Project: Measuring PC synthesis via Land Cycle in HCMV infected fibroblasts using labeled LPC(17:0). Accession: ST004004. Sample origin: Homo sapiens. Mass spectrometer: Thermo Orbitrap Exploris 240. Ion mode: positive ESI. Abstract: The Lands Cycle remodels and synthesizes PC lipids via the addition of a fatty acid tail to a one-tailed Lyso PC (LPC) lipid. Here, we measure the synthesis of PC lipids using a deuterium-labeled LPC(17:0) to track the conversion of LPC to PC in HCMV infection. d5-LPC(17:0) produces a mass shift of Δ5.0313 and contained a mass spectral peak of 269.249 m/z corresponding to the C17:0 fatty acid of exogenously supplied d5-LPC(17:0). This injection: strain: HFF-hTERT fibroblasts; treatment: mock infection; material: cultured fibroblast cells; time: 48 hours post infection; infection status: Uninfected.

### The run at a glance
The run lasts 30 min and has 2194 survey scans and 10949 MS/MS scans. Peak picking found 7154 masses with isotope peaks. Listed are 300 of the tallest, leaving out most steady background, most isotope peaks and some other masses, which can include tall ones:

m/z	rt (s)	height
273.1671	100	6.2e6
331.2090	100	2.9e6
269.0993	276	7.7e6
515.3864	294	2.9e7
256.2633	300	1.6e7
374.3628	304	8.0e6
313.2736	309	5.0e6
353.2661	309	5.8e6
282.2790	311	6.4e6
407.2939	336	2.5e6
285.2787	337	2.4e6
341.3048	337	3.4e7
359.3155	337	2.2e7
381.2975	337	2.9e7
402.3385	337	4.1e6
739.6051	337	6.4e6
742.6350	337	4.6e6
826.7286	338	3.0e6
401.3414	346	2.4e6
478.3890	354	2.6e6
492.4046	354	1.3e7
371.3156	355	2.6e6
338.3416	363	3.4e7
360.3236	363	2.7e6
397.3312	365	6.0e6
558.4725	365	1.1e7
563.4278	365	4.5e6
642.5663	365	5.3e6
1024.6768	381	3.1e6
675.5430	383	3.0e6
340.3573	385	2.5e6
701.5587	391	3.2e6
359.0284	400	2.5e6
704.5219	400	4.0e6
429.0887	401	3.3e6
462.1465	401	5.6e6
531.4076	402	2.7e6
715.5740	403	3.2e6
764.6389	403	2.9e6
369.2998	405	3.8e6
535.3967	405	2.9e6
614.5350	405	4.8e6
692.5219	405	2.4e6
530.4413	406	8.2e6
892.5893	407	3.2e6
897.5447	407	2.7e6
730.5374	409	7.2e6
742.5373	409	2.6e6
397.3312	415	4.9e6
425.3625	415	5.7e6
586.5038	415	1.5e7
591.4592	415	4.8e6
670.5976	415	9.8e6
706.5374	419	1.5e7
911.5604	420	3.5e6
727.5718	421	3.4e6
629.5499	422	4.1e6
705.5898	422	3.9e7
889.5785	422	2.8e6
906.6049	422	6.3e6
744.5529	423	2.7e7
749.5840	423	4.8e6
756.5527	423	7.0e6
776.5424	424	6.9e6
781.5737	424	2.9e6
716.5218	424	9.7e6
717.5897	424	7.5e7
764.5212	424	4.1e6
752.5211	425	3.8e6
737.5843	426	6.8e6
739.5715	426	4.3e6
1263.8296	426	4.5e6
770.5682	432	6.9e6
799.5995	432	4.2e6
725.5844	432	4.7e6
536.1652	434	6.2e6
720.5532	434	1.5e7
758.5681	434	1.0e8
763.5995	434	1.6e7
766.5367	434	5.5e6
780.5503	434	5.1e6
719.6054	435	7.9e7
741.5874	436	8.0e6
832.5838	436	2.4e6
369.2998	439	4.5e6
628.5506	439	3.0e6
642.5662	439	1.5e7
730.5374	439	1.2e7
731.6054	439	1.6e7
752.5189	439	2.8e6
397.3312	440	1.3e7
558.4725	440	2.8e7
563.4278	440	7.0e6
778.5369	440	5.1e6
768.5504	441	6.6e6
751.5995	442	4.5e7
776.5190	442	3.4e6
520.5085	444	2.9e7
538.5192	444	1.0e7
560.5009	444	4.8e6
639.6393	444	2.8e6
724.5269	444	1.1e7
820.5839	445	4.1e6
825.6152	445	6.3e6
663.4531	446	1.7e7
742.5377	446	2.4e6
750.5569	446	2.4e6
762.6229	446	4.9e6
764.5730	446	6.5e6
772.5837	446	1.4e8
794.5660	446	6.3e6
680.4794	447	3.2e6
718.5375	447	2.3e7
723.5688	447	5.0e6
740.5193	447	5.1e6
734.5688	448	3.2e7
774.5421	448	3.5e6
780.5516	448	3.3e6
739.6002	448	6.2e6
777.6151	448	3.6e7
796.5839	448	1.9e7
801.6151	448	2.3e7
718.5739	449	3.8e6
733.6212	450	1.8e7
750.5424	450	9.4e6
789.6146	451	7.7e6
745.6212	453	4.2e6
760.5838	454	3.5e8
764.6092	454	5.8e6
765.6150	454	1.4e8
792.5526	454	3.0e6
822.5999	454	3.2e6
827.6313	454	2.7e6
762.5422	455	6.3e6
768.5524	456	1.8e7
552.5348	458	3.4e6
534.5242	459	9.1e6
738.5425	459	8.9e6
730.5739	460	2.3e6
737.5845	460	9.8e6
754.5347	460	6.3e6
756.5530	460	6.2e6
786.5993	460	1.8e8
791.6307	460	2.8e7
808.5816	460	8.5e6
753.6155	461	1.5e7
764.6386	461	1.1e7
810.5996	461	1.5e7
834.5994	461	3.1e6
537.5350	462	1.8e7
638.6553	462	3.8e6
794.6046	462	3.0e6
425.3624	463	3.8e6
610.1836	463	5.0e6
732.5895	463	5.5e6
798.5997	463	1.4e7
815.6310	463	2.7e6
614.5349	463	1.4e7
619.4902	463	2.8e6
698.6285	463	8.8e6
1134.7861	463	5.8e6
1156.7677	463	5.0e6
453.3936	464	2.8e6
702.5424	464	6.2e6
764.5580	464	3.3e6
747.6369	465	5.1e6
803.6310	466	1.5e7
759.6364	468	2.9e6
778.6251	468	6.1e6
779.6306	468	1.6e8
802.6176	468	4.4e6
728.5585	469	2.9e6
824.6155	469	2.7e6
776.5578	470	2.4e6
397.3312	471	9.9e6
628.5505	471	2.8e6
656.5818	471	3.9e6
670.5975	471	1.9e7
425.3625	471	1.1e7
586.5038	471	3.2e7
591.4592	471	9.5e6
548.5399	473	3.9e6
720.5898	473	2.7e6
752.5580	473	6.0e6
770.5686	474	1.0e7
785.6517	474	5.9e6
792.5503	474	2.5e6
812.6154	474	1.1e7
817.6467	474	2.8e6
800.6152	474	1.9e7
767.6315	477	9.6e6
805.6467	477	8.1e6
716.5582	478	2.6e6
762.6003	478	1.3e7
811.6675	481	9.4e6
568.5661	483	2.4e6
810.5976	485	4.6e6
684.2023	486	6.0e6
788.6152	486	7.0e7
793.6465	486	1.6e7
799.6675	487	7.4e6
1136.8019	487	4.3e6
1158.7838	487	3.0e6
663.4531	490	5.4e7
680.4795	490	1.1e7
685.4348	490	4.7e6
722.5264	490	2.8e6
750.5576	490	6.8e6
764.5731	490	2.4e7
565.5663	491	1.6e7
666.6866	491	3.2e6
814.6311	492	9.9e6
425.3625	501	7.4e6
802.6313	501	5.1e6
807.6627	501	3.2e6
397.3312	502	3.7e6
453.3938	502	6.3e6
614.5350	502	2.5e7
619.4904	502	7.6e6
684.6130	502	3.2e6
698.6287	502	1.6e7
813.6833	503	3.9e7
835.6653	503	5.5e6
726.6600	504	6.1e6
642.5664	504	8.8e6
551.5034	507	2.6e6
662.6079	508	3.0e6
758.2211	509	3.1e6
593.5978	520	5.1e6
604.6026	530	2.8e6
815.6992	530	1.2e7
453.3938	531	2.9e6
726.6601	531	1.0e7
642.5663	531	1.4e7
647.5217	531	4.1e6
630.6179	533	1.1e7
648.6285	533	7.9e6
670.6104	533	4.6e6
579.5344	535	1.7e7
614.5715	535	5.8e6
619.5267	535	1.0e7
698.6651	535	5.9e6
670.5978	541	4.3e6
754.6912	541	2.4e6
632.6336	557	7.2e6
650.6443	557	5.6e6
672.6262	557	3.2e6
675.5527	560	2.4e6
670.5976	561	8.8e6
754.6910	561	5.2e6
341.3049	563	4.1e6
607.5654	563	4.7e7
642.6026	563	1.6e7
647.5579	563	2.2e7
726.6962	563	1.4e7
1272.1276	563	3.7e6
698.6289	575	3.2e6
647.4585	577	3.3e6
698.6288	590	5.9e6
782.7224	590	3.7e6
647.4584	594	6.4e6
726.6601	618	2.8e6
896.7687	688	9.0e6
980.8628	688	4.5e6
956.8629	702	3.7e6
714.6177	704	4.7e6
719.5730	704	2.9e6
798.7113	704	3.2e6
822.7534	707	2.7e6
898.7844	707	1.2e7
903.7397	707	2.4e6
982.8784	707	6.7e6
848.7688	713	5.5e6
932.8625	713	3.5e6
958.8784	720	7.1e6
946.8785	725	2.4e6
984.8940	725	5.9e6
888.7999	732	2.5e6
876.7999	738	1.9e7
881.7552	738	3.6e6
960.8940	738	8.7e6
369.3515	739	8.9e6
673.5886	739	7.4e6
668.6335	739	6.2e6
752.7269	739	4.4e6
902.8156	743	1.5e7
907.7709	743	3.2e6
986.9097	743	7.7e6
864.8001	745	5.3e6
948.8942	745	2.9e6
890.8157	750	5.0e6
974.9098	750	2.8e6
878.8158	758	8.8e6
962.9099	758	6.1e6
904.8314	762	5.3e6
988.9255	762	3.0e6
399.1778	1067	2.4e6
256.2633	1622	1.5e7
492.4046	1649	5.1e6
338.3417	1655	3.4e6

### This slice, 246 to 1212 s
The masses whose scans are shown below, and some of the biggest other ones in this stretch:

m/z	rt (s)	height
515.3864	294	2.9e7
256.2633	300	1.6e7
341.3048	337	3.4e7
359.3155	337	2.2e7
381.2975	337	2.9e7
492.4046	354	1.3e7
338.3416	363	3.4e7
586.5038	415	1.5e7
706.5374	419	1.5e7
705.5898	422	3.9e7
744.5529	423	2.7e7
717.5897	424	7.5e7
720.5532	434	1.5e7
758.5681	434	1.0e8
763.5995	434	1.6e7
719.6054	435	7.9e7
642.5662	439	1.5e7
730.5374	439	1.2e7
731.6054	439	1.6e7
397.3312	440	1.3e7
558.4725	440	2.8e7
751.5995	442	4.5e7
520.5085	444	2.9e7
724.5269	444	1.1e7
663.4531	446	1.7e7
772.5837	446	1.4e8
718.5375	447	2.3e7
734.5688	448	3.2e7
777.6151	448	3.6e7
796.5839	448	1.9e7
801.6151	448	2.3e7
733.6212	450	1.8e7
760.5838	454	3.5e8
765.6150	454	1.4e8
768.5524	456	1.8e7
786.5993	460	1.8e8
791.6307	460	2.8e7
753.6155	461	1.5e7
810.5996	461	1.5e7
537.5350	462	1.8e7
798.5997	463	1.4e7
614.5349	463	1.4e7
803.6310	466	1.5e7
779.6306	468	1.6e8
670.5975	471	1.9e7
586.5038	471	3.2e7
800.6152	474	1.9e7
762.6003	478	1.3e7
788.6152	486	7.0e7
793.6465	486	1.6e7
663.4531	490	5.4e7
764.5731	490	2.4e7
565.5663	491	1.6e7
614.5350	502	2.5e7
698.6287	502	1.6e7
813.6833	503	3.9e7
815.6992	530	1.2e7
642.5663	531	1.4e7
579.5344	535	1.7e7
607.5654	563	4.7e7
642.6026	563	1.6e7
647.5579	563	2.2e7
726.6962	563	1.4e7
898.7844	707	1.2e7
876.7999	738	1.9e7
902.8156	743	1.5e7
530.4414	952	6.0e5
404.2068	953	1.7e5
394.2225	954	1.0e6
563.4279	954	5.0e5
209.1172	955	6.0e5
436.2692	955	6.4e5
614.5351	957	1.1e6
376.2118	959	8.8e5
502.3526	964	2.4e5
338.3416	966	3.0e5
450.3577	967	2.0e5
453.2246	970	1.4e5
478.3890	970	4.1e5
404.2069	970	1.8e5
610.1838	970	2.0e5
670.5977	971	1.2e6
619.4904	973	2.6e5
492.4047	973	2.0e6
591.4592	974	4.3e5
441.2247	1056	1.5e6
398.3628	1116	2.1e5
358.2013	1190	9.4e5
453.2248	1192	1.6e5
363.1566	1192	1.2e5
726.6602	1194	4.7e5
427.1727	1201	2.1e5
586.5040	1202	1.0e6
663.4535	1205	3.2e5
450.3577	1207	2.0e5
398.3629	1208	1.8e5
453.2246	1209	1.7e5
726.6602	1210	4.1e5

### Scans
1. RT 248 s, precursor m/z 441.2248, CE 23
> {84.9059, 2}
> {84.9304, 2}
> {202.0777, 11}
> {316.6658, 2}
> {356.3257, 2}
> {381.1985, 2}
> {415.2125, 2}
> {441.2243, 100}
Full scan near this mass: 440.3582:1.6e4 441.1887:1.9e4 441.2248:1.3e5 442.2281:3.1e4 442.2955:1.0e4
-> Tentative composition C24H34NaO6+. Another ion of the same compound would help confirm this.
Assigned peaks: m/z 202.0777 C16H10+• | m/z 441.2243 C24H34NaO6+ precursor

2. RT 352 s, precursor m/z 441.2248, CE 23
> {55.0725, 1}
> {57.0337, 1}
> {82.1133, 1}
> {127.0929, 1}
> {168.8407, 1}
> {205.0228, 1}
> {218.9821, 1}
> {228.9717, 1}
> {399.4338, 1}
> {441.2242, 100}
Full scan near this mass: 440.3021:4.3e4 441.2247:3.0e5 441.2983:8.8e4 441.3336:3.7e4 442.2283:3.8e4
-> Tentative composition C24H34NaO6+. This scan alone may not settle the call.

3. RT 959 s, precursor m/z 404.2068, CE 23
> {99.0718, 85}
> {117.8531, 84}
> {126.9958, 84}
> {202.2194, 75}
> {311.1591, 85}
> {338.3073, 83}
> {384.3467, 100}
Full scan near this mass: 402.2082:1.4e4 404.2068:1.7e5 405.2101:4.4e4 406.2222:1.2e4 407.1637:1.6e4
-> Tentative composition C22H30NO6+. This scan alone may not settle the call. Much of the strong signal is not assigned to this ion.

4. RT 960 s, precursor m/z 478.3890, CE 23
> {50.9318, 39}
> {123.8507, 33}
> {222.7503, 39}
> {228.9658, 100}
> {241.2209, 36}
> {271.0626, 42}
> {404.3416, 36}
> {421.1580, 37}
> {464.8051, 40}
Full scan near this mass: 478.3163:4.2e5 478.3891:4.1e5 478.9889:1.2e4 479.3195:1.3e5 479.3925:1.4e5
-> Tentative composition C29H52NO4+. This scan alone may not settle the call. Much of the strong signal is not assigned to this ion. The spectrum may be mixed.

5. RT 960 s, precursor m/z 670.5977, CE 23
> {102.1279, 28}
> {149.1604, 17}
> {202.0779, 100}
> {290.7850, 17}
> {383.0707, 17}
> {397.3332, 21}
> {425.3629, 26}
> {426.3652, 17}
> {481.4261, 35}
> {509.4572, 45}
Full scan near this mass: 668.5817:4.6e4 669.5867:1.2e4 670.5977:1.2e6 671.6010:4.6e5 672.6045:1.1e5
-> Composition C40H80NO6+; not identified further.

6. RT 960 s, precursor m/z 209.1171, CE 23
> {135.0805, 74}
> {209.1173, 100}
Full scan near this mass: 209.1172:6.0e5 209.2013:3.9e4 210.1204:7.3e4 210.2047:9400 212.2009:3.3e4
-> Likely formula C12H16O3 ([M+H]+, ion C12H17O3+).
Assigned peaks: m/z 135.0805 C9H11O+ (C3H6O2 lost) | m/z 209.1173 C12H17O3+ precursor

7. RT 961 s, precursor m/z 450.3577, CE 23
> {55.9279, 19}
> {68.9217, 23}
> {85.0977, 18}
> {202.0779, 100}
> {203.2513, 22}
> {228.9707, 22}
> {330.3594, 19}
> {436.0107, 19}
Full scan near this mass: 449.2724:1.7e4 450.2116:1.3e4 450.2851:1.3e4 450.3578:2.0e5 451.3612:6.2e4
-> Tentative composition C27H48NO4+. Much of the strong signal is not assigned to this ion.

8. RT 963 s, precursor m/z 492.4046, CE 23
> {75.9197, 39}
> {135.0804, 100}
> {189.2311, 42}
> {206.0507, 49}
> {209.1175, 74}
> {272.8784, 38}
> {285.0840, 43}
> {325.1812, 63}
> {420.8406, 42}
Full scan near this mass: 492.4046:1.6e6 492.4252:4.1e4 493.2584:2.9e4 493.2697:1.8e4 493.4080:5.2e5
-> Tentative composition C30H54NO4+. Much of the strong signal is not assigned to this ion.

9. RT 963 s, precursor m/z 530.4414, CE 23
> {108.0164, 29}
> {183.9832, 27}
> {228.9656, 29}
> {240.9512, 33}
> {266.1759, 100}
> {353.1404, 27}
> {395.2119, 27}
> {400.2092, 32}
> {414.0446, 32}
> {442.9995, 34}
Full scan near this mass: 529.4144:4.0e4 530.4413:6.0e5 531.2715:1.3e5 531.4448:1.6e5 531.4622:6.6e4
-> Tentative composition C30H60NO6+. This scan alone may not settle the call. Much of the strong signal is not assigned to this ion.

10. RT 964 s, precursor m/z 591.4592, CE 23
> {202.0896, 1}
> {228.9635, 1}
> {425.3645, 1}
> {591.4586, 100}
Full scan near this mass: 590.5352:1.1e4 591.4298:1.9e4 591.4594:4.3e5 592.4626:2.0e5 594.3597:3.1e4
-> Composition C34H64NaO6+; not identified further. Another ion of the same compound would help confirm this.

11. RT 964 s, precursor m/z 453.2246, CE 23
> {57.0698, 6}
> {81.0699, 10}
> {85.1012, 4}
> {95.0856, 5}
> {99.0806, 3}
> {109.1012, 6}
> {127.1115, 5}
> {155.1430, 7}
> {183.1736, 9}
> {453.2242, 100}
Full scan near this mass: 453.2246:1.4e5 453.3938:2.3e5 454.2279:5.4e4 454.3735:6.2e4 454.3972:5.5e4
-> Unknown. The spectrum may be mixed.

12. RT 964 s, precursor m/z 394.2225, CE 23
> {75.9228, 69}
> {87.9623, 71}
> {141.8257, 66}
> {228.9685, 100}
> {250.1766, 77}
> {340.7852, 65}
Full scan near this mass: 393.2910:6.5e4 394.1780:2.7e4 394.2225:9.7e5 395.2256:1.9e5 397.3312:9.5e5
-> Tentative composition C21H32NO6+. This scan alone may not settle the call.

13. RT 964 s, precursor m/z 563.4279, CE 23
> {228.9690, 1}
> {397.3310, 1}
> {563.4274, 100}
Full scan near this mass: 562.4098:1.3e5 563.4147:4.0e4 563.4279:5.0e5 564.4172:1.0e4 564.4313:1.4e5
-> Tentative composition C32H60NaO6+.

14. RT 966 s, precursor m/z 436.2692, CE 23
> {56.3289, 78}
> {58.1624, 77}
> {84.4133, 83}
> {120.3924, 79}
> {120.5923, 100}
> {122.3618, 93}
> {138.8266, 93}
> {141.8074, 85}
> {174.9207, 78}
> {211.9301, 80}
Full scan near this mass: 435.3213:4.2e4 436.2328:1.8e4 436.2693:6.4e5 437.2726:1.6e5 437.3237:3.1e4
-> Tentative composition C24H38NO6+. Much of the strong signal is not assigned to this ion.

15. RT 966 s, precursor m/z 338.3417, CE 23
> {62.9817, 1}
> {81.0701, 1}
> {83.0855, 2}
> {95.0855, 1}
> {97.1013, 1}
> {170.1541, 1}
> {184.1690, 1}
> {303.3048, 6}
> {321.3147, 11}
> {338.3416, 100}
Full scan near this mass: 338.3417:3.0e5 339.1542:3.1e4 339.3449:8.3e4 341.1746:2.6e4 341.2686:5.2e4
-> A weak lead: FA 22:1 amide, C22H43NO, [M+H]+.
Assigned peaks: m/z 81.0701 C6H9+ | m/z 83.0855 C6H11+ | m/z 95.0855 C7H11+ | m/z 97.1013 C7H13+ | m/z 170.1541 C10H20NO+ (C12H24 lost) | m/z 184.1690 C11H22NO+ (C11H22 lost) | m/z 303.3048 C22H39+ (H2O + NH3 lost) | m/z 321.3147 C22H41O+ (NH3 lost) | m/z 338.3416 C22H44NO+ precursor

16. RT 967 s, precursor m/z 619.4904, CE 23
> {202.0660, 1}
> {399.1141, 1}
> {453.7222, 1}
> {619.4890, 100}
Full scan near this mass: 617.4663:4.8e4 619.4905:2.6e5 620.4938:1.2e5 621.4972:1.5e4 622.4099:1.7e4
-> Composition C36H68NaO6+; not identified further. Another ion of the same compound would help confirm this.

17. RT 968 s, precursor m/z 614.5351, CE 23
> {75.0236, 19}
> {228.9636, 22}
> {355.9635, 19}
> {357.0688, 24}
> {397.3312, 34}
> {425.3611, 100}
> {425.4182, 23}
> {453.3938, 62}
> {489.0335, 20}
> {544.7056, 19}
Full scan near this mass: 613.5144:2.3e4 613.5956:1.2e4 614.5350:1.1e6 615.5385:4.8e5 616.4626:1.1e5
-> Tentative composition C36H72NO6+.
Assigned peaks: m/z 397.3312 C24H45O4+ | m/z 425.3611 C26H49O4+ (C10H23NO2 lost) | m/z 453.3938 C28H53O4+ (C8H19NO2 lost)

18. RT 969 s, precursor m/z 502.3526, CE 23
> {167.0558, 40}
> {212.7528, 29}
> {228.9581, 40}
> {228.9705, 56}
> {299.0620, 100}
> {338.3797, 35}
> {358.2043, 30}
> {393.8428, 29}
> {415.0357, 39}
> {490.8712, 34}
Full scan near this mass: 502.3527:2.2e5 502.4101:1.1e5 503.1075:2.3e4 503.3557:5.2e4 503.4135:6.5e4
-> Reads as siloxane background ion. This scan alone may not settle the call.

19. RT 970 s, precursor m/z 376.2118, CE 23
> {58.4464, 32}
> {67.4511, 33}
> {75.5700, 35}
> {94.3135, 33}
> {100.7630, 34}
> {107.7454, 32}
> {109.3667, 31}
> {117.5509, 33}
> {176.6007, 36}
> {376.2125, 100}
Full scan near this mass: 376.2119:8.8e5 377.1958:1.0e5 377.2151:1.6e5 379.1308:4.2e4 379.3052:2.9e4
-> Tentative composition C21H30NO5+. This scan alone may not settle the call. Much of the strong signal is not assigned to this ion.

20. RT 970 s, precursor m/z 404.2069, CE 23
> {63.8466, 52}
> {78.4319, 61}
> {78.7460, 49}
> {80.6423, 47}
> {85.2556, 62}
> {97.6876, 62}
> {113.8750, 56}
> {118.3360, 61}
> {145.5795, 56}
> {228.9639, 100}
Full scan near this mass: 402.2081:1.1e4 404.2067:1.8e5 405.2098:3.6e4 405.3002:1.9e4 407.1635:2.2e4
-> Tentative composition C22H30NO6+. This scan alone may not settle the call. Much of the strong signal is not assigned to this ion.

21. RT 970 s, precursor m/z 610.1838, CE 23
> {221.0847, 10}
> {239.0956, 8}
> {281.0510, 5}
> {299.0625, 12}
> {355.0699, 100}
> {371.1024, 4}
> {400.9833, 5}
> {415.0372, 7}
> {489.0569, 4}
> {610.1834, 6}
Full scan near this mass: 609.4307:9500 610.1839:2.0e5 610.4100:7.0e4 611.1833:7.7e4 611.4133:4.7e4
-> Reads as siloxane background ion.

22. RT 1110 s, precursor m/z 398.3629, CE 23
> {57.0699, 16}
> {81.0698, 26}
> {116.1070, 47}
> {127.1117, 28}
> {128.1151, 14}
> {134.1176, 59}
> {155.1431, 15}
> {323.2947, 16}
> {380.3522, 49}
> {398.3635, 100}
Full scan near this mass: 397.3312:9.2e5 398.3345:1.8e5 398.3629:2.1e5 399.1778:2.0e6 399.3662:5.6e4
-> Composition C24H48NO3+; not identified further. Likely class: Fatty Acyls.
Assigned peaks: m/z 57.0699 C4H9+ | m/z 81.0698 C6H9+ | m/z 116.1070 C6H14NO+ | m/z 127.1117 C8H15O+ | m/z 134.1176 C6H16NO2+ | m/z 155.1431 C10H19O+ | m/z 323.2947 C21H39O2+ (C3H9NO lost) | m/z 380.3522 C24H46NO2+ (H2O lost) | m/z 398.3635 C24H48NO3+ precursor

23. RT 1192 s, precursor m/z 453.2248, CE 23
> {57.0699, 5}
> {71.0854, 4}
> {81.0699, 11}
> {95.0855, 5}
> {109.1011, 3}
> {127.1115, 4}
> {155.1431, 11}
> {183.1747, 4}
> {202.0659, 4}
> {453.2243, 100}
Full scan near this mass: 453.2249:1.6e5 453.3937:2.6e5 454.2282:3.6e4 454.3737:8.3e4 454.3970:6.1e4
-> Unassigned. The spectrum may be mixed.

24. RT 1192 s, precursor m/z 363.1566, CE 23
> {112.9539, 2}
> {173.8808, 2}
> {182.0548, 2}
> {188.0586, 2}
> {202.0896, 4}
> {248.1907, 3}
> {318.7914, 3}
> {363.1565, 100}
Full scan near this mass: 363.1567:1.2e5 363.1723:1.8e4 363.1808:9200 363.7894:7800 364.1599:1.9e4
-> Tentative composition C21H24NaO4+. Another ion of the same compound would help confirm this.

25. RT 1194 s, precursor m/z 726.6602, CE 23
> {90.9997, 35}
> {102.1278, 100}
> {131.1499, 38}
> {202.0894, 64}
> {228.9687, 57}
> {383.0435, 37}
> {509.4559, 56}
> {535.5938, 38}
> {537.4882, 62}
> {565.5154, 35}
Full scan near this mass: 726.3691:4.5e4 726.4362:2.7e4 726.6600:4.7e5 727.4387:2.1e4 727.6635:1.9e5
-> Composition C44H88NO6+; not identified further.

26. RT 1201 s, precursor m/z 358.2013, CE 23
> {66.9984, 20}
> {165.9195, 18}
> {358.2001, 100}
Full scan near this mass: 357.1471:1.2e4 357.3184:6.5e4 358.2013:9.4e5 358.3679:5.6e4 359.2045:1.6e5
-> Composition C21H28NO4+; not identified further. This scan alone may not settle the call.

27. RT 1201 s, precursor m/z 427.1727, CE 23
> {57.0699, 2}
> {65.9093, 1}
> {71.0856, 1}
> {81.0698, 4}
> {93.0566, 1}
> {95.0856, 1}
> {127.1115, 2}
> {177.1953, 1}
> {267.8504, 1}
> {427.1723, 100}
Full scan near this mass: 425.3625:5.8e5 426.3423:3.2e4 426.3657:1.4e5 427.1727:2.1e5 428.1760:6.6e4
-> Tentative composition C22H28NaO7+.
Ranked candidates for C22H28O7 [M+Na]+: Delitzchianone A, CCCCCCCC1(O)CC2=C(CO1)C(=O)c1c(cc(OC)c(OC)c1O)C2=O: 0.14 | other: 0.86
Assigned peaks: m/z 57.0699 C4H9+ | m/z 71.0856 C5H11+ | m/z 81.0698 C6H9+ | m/z 95.0856 C7H11+ | m/z 127.1115 C8H15O+ | m/z 427.1723 C22H28NaO7+ precursor

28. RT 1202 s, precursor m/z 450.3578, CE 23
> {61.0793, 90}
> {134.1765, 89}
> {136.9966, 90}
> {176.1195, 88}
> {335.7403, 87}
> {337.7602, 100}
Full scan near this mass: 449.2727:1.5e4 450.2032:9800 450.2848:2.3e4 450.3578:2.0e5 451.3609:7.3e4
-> Tentative composition C27H48NO4+. This scan alone may not settle the call. Much of the strong signal is not assigned to this ion.

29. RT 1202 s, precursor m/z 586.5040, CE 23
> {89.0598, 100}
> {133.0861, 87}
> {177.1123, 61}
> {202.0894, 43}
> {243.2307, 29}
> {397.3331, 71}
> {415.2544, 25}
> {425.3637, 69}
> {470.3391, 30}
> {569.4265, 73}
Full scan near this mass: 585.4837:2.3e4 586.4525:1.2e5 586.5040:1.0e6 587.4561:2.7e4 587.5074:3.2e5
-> Tentative composition C34H68NO6+.
Assigned peaks: m/z 425.3637 C26H49O4+ (C8H19NO2 lost)

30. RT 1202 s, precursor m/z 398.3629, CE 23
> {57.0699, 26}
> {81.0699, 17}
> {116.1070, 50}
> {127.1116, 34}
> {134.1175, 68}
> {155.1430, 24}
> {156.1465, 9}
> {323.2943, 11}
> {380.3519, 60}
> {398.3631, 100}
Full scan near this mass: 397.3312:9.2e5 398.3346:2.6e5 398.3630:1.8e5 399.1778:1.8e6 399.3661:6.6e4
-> A weak lead: FA 18:1 amide of diisopropanolamine, C24H47NO3, [M+H]+. The spectrum may be mixed.
Assigned peaks: m/z 57.0699 C4H9+ | m/z 81.0699 C6H9+ | m/z 116.1070 C6H14NO+ | m/z 127.1116 C8H15O+ | m/z 134.1175 C6H16NO2+ | m/z 155.1430 C10H19O+ | m/z 323.2943 C21H39O2+ (C3H9NO lost) | m/z 380.3519 C24H46NO2+ (H2O lost) | m/z 398.3631 C24H48NO3+ precursor

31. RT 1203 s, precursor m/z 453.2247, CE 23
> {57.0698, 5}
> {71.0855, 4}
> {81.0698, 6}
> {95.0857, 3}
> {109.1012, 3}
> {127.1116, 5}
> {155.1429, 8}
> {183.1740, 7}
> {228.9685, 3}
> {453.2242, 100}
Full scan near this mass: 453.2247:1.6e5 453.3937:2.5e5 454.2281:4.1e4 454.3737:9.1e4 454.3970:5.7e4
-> Ranked ion formulas (unconfirmed): C20H38O9P+, score 0.60; C25H34NaO6+, score 0.32. The first would be C20H37O9P as [M+H]+. Under C20H38O9P+: fragment formulas: 183.1740 C12H23O+, 155.1429 C10H19O+, 127.1116 C8H15O+, 109.1012 C8H13+, 95.0857 C7H11+, 81.0698 C6H9+, 71.0855 C5H11+, 57.0698 C4H9+. The spectrum may be mixed.

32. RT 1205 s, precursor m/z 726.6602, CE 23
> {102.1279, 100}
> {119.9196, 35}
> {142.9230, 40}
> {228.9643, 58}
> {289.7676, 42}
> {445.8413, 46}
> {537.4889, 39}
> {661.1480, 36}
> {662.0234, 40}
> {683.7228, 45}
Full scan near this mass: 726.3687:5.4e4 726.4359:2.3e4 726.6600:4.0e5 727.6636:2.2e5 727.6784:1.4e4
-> Tentative composition C44H88NO6+.

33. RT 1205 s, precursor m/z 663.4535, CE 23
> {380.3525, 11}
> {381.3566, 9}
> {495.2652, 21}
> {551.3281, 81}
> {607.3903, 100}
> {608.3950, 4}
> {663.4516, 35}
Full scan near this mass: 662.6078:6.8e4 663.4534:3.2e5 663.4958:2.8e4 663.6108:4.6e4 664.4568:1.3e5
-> Likely Tris(2,4-di-tert-butylphenyl)phosphate, CC(C)(C)c1ccc(OP(=O)(Oc2ccc(C(C)(C)C)cc2C(C)(C)C)Oc2ccc(C(C)(C)C)cc2C(C)(C)C)c(C(C)(C)C)c1 (C42H63O4P, [M+H]+). Likely class: Organic phosphoric acids and derivatives.
Ranked candidates for C42H63O4P [M+H]+: Tris(2,4-di-tert-butylphenyl)phosphate, CC(C)(C)c1ccc(OP(=O)(Oc2ccc(C(C)(C)C)cc2C(C)(C)C)Oc2ccc(C(C)(C)C)cc2C(C)(C)C)c(C(C)(C)C)c1: 0.78 | other: 0.22
Assigned peaks: m/z 495.2652 C30H40O4P+ (C12H24 lost) | m/z 551.3281 C34H48O4P+ (C8H16 lost) | m/z 607.3903 C38H56O4P+ (C4H8 lost) | m/z 663.4516 C42H64O4P+ precursor

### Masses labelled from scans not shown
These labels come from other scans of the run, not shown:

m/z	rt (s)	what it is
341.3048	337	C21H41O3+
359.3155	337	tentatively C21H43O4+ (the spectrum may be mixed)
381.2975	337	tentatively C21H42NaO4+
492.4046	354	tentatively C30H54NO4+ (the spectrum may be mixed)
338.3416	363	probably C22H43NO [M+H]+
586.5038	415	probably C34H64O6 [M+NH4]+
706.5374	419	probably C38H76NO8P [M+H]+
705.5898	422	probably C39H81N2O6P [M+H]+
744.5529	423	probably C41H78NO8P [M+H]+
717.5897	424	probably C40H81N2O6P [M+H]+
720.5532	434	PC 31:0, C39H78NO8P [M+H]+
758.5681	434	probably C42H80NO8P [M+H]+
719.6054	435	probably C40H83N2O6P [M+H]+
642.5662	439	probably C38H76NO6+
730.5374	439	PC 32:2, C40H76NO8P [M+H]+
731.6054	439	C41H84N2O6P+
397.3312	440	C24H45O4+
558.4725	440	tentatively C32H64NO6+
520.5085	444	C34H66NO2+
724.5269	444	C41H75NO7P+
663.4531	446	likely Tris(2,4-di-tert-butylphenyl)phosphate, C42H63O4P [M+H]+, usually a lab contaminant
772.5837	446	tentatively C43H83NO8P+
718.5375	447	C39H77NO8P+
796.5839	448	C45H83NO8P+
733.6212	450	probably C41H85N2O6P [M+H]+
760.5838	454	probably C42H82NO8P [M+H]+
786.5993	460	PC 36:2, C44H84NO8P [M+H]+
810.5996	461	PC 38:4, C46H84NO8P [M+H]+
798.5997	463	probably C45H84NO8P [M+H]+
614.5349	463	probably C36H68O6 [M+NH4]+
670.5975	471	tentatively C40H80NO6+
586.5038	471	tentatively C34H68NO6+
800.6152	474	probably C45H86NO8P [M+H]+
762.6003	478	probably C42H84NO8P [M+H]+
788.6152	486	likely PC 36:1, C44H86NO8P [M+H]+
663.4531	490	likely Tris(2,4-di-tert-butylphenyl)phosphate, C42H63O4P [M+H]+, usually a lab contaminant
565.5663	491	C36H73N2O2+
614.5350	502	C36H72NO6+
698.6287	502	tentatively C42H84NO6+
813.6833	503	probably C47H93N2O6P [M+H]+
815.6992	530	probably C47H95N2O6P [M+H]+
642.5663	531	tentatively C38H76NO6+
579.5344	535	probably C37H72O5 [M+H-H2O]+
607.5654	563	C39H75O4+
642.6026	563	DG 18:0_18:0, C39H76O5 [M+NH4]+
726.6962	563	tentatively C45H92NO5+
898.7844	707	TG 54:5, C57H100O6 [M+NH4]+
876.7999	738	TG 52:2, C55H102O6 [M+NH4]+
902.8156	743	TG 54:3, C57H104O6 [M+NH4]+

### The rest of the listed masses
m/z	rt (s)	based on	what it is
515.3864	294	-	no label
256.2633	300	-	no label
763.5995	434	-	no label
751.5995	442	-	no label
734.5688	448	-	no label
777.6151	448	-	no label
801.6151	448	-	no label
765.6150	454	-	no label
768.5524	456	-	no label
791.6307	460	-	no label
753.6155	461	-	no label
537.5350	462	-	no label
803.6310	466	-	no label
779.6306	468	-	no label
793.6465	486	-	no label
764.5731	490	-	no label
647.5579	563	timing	probably [M+Na]+ of the molecule that gives 642.6026 (DG 18:0_18:0)
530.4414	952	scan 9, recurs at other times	tentatively C30H60NO6+ (the spectrum may be mixed) (perhaps background, or a peak's tail)
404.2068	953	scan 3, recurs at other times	tentatively C22H30NO6+ (the spectrum may be mixed) (perhaps background, or a peak's tail)
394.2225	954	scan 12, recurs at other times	tentatively C21H32NO6+ (perhaps background, or a peak's tail)
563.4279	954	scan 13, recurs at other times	tentatively C32H60NaO6+ (perhaps background, or a peak's tail)
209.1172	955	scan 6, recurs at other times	probably C12H16O3 [M+H]+ (perhaps background, or a peak's tail)
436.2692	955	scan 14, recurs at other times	tentatively C24H38NO6+ (the spectrum may be mixed) (perhaps background, or a peak's tail)
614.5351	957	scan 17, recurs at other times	tentatively C36H72NO6+ (perhaps background, or a peak's tail)
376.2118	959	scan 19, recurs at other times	tentatively C21H30NO5+ (the spectrum may be mixed) (perhaps background, or a peak's tail)
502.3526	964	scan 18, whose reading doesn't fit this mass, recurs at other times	no label (perhaps background, or a peak's tail)
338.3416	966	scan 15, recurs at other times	tentatively FA 22:1 amide, C22H43NO [M+H]+, usually a lab contaminant (perhaps background, or a peak's tail)
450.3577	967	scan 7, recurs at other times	tentatively C27H48NO4+ (the spectrum may be mixed) (perhaps background, or a peak's tail)
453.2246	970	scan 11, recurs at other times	no label (perhaps background, or a peak's tail)
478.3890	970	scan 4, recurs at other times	tentatively C29H52NO4+ (the spectrum may be mixed) (perhaps background, or a peak's tail)
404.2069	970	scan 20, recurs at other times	tentatively C22H30NO6+ (the spectrum may be mixed) (perhaps background, or a peak's tail)
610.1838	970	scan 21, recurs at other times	probably a siloxane background ion (perhaps background, or a peak's tail)
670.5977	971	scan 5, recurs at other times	probably C40H80NO6+ (perhaps background, or a peak's tail)
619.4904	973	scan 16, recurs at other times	probably C36H68NaO6+ (perhaps background, or a peak's tail)
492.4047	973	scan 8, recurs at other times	tentatively C30H54NO4+ (the spectrum may be mixed) (perhaps background, or a peak's tail)
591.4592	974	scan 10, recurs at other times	probably C34H64NaO6+ (perhaps background, or a peak's tail)
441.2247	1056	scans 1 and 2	tentatively C24H34NaO6+
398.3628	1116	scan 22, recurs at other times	C24H48NO3+ (perhaps background, or a peak's tail)
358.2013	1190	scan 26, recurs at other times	probably C21H28NO4+ (perhaps background, or a peak's tail)
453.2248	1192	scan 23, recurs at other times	no label (perhaps background, or a peak's tail)
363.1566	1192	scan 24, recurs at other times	tentatively C21H24NaO4+ (perhaps background, or a peak's tail)
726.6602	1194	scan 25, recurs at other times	probably C44H88NO6+ (perhaps background, or a peak's tail)
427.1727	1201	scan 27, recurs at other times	tentatively C22H28NaO7+ (perhaps background, or a peak's tail)
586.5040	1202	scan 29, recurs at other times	tentatively C34H68NO6+ (perhaps background, or a peak's tail)
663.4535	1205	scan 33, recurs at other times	likely Tris(2,4-di-tert-butylphenyl)phosphate, C42H63O4P [M+H]+, usually a lab contaminant (perhaps background, or a peak's tail)
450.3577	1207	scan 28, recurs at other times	tentatively C27H48NO4+ (the spectrum may be mixed) (perhaps background, or a peak's tail)
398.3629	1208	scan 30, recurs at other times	tentatively FA 18:1 amide of diisopropanolamine, C24H47NO3 [M+H]+ (the spectrum may be mixed), usually a lab contaminant (perhaps background, or a peak's tail)
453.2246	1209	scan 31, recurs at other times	no label (perhaps background, or a peak's tail)
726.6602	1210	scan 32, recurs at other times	tentatively C44H88NO6+ (perhaps background, or a peak's tail)

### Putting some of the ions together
- At 563 s, 2 masses probably come from one molecule, DG 18:0_18:0 (C39H76O5): 642.6026 [M+NH4]+ and 647.5579 [M+Na]+.